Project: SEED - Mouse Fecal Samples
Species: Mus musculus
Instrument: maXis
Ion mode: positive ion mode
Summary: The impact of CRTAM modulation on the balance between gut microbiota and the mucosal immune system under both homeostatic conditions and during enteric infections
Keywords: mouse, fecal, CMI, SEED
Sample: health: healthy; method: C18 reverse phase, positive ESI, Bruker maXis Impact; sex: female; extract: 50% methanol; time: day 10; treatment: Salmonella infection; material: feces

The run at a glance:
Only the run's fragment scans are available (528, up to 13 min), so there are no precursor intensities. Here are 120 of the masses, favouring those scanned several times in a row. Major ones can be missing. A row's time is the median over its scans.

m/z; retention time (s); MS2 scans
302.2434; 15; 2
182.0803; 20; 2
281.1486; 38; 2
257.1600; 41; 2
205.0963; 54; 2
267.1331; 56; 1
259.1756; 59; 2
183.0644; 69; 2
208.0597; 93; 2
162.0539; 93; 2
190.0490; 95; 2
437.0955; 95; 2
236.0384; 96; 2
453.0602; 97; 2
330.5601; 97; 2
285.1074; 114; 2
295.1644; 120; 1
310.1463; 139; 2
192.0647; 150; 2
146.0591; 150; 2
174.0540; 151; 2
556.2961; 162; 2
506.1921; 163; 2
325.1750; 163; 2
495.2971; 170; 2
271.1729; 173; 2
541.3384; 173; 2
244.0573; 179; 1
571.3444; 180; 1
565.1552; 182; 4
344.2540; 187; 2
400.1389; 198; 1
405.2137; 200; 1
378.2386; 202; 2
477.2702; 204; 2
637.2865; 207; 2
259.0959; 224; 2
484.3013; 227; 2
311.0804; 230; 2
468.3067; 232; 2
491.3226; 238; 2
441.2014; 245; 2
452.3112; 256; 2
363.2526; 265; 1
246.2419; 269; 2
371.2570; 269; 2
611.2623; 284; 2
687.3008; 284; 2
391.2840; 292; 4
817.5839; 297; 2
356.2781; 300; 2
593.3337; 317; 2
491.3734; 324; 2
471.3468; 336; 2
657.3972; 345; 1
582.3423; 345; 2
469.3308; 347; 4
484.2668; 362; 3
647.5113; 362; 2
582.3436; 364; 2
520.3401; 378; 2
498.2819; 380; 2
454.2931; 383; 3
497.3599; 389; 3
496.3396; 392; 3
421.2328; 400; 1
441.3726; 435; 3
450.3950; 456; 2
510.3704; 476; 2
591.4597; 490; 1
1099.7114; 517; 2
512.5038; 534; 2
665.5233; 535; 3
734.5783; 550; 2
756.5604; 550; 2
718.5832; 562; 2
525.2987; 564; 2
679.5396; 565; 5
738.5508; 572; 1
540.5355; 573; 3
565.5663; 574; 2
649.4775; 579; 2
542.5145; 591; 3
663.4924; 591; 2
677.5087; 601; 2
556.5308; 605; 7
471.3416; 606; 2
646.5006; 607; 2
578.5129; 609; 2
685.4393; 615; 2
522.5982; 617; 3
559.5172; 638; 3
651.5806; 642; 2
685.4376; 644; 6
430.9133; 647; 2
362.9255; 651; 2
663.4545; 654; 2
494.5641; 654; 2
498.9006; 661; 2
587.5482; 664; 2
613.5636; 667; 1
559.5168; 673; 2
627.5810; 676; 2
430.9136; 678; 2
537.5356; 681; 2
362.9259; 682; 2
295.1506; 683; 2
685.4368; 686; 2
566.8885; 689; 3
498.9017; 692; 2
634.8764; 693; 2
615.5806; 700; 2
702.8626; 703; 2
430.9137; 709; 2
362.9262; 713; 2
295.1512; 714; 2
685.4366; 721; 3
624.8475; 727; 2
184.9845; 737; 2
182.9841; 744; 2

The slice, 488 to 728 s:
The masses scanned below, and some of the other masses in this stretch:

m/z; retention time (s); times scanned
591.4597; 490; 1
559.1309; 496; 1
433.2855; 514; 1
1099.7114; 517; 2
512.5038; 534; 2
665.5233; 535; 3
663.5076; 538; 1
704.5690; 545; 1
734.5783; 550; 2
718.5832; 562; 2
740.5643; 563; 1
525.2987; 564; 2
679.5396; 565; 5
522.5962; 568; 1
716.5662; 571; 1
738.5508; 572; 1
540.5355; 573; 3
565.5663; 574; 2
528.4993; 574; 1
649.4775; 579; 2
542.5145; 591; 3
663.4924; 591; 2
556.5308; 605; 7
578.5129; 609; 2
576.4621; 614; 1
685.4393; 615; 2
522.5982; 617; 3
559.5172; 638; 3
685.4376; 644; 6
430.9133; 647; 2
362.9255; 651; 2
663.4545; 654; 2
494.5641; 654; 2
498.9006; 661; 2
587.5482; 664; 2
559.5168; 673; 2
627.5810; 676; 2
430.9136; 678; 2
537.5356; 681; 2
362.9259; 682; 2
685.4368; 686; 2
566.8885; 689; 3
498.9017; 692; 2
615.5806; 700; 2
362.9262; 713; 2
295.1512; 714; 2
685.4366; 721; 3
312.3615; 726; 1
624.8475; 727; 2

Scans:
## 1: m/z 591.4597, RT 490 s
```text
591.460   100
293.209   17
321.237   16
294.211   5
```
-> Tentative composition C34H64NaO6+.
Peak assignments: 293.209 C18H29O3+; 321.237 C18H34NaO3+; 591.460 precursor

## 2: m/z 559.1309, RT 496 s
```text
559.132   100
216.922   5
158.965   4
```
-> Reads as siloxane background ion. This scan alone may not settle the call.

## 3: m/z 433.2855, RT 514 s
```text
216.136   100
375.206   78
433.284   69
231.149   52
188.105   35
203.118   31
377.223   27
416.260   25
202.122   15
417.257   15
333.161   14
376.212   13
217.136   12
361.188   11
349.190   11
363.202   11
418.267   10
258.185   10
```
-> [M+H]+ of C28H36N2O2, probably CCOc1ccc2c(c1)C(C)=CC(C)(C)N2c1cc(OCC)cc2c1NC(C)(C)C=C2C. This scan alone may not settle the call.
Structure candidates for C28H36N2O2 [M+H]+, most likely first: CCOc1ccc2c(c1)C(C)=CC(C)(C)N2c1cc(OCC)cc2c1NC(C)(C)C=C2C: 75%; not listed: 25%
Peak assignments: 188.105 C12H14NO+; 202.122 C13H16NO+; 203.118 C12H15N2O+; 216.136 C14H18NO+; 231.149 C14H19N2O+; 258.185 C17H24NO+; 349.190 C22H25N2O2+; 361.188 C23H25N2O2+; 363.202 C23H27N2O2+; 375.206 C24H27N2O2+; 377.223 C24H29N2O2+; 433.284 precursor

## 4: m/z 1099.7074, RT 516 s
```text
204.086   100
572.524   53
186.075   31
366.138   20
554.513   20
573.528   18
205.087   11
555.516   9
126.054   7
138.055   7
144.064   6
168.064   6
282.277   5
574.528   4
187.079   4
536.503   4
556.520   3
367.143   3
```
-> C54H103N2O20+; most likely C54H102N2O20 as [M+H]+. No structure assigned.
Peak assignments: 126.054 C6H8NO2+; 138.055 C7H8NO2+; 144.064 C6H10NO3+; 168.064 C8H10NO3+; 186.075 C8H12NO4+; 204.086 C8H14NO5+; 282.277 C18H36NO+; 366.138 C14H24NO10+

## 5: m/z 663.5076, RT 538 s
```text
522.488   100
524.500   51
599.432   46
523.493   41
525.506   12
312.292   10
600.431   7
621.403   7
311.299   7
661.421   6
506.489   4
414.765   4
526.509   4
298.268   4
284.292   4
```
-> Probably PE-Cer 33:1;O3, C35H71N2O7P, as [M+H]+.
Peak assignments: 284.292 C18H38NO+; 506.489 C33H64NO2+; 524.500 C33H66NO3+; 600.431 C33H63NO6P+

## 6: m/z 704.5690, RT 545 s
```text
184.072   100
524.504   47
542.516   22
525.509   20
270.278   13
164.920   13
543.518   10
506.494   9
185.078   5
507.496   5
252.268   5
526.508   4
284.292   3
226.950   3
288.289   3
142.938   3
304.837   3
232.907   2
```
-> Neutral losses: C6H10O5 to 542.516, C6H12O6 to 524.504. Formula: undetermined. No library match.

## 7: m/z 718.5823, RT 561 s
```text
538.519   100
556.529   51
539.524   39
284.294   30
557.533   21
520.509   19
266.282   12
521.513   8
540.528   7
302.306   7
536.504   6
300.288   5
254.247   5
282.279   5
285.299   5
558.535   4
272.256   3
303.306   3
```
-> Probably HexCer 34:0;O3, C40H79NO9, as [M+H]+.
Peak assignments: 254.247 C16H32NO+; 266.282 C18H36N+; 284.294 C18H38NO+; 300.288 C18H38NO2+; 302.306 C18H40NO2+; 520.509 C34H66NO2+; 536.504 C34H66NO3+; 538.519 C34H68NO3+; 556.529 C34H70NO4+

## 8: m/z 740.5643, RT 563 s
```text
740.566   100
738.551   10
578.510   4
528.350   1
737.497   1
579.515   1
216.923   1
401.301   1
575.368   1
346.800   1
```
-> Comes out with scan 7, and the two masses fit one molecule, C40H79NO9, as [M+H]+ there and [M+Na]+ here. The ion is then C40H79NNaO9+.

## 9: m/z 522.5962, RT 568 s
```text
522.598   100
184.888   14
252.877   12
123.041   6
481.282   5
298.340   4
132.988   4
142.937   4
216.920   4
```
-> Reads as inorganic or metal-containing ion.

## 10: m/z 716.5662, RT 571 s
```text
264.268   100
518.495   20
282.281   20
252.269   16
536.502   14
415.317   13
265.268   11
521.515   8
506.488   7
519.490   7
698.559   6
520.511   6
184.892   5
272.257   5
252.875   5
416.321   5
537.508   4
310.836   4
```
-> C40H78NO9+; most likely C40H77NO9 as [M+H]+. No structure assigned. Likely class: Sphingolipids. This scan alone may not settle the call.
Peak assignments: 252.269 C17H34N+; 264.268 C18H34N+; 272.257 C16H34NO2+; 506.488 C33H64NO2+; 519.490 C38H63+; 536.502 C34H66NO3+

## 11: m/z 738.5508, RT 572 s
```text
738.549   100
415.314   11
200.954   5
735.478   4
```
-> Appears at about the same time as scan 10, and together they fit one molecule, C40H77NO9, as [M+H]+ there and [M+Na]+ here. Probably HexCer 34:1;O3, C40H77NO9, as [M+Na]+. This scan alone may not settle the call.
Peak assignments: 415.314 C25H44NaO3+; 738.549 precursor

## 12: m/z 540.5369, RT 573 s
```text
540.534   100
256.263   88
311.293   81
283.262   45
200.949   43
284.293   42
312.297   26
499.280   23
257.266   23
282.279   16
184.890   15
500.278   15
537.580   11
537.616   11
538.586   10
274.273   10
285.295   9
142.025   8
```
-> Tentative composition C34H70NO3+. This scan alone may not settle the call.
Peak assignments: 256.263 C16H34NO+; 274.273 C16H36NO2+; 282.279 C18H36NO+; 283.262 C18H35O2+; 284.293 C18H38NO+; 311.293 C20H39O2+; 540.534 precursor

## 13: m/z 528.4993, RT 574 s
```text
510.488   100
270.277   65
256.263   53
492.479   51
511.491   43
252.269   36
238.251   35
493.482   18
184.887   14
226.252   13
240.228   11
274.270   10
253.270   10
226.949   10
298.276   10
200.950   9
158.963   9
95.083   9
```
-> Tentative composition C32H66NO4+. This spectrum alone may not be enough to confirm it.
Peak assignments: 226.252 C15H32N+; 238.251 C16H32N+; 256.263 C16H34NO+; 270.277 C17H36NO+; 510.488 C32H64NO3+

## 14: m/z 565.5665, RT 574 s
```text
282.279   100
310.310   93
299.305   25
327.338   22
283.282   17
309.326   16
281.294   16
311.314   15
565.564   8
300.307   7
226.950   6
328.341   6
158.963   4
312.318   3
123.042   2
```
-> Likely N-[2-(hexadecanoylamino)ethyl]octadecanamide, CCCCCCCCCCCCCCCCCC(=O)NCCNC(=O)CCCCCCCCCCCCCCC or a close isomer (C36H72N2O2, [M+H]+). Likely class: Fatty Acyls.
Peak assignments: 281.294 C18H37N2+; 282.279 C18H36NO+; 299.305 C18H39N2O+; 309.326 C20H41N2+; 310.310 C20H40NO+; 565.564 precursor

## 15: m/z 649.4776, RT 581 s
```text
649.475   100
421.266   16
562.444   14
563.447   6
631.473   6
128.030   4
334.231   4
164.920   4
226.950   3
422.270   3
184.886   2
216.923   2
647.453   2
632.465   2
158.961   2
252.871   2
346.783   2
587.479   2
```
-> C35H66N2NaO7+; most likely C35H66N2O7 as [M+Na]+. No structure assigned. This scan alone may not settle the call.
Structure candidates for C35H66N2O7 [M+Na]+, most likely first: NAGlySer 14:0/16:0, CCCCCCCCCCCCCC(=O)OC(CCCCCCCC)CCCCCCC(=O)NCC(=O)NC(CO)C(=O)O: 12%; CC(C)CCCCCCCCCCC(=O)OC(CCCCCCCCCCC(C)C)CC(=O)NCC(=O)NC(CO)C(=O)O (in silico): 6%; CCCCCCCCCCCCCC(=O)OC(CCCCCCCCCCCCC)CC(=O)NCC(=O)NC(CO)C(=O)O (in silico): 4%; not listed: 78%
Peak assignments: 128.030 C3H7NNaO3+; 334.231 C18H33NNaO3+; 421.266 C21H38N2NaO5+; 632.465 C35H65N2NaO6+•; 649.475 precursor

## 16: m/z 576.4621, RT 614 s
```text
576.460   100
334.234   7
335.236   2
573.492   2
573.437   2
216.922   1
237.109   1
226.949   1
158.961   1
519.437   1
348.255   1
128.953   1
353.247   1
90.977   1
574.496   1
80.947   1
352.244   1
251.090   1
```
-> Tentative composition C35H62NO5+.

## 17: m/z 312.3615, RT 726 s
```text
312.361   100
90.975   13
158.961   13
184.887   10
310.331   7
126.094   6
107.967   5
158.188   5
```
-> Tentative composition C21H46N+.

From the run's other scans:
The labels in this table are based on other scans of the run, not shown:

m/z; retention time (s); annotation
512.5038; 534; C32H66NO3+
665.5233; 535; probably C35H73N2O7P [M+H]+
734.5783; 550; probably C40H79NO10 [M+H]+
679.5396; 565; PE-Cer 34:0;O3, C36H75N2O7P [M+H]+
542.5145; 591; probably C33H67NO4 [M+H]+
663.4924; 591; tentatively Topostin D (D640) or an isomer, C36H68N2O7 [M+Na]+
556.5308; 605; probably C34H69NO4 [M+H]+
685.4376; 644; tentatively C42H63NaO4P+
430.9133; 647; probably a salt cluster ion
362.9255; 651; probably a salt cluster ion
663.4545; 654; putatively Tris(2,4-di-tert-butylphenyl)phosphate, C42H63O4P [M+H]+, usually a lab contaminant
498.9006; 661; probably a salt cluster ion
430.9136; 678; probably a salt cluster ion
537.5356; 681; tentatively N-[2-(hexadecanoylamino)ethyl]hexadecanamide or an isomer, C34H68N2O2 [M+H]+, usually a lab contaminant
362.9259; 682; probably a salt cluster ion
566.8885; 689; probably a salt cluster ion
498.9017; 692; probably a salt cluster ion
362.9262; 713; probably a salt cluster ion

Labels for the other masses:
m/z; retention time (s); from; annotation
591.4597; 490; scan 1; tentatively C34H64NaO6+
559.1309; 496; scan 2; probably a siloxane background ion
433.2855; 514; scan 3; likely CCOc1ccc2c(c1)C(C)=CC(C)(C)N2c1cc(OCC)cc2c1NC(C)(C)C=C2C, C28H36N2O2 [M+H]+, usually a lab contaminant
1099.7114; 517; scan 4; probably C54H102N2O20 [M+H]+
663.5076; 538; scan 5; likely PE-Cer 33:1;O3, C35H71N2O7P [M+H]+
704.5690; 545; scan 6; no label
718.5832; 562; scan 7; likely HexCer 34:0;O3, C40H79NO9 [M+H]+
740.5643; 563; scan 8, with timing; probably [M+Na]+ of the molecule that gives 718.5832 (likely HexCer 34:0;O3)
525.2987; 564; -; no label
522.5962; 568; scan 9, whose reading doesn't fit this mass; no label
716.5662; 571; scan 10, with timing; probably [M+H]+ of the molecule that gives 738.5508 (likely HexCer 34:1;O3)
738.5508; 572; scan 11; likely HexCer 34:1;O3, C40H77NO9 [M+Na]+
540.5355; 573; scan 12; tentatively C34H70NO3+
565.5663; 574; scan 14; likely N-[2-(hexadecanoylamino)ethyl]octadecanamide or an isomer, C36H72N2O2 [M+H]+, usually a lab contaminant
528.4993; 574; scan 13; tentatively C32H66NO4+
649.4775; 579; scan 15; probably C35H66N2O7 [M+Na]+
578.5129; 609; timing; probably [M+Na]+ of the molecule that gives 556.5308 (C34H69NO4)
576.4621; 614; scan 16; tentatively C35H62NO5+
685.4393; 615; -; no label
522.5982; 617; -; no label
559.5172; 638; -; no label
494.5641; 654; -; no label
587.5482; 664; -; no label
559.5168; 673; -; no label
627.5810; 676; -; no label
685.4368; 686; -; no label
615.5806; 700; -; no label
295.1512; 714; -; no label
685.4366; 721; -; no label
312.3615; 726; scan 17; tentatively C21H46N+
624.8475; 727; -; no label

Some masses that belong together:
- At 562 s, 2 masses probably come from one molecule, likely HexCer 34:0;O3 (C40H79NO9): 718.5832 [M+H]+ and 740.5643 [M+Na]+.
- At 572 s, 2 masses probably come from one molecule, likely HexCer 34:1;O3 (C40H77NO9): 738.5508 [M+Na]+ and 716.5662 [M+H]+.
- At 605 s, 2 masses probably come from one molecule, C34H69NO4: 556.5308 [M+H]+ and 578.5129 [M+Na]+.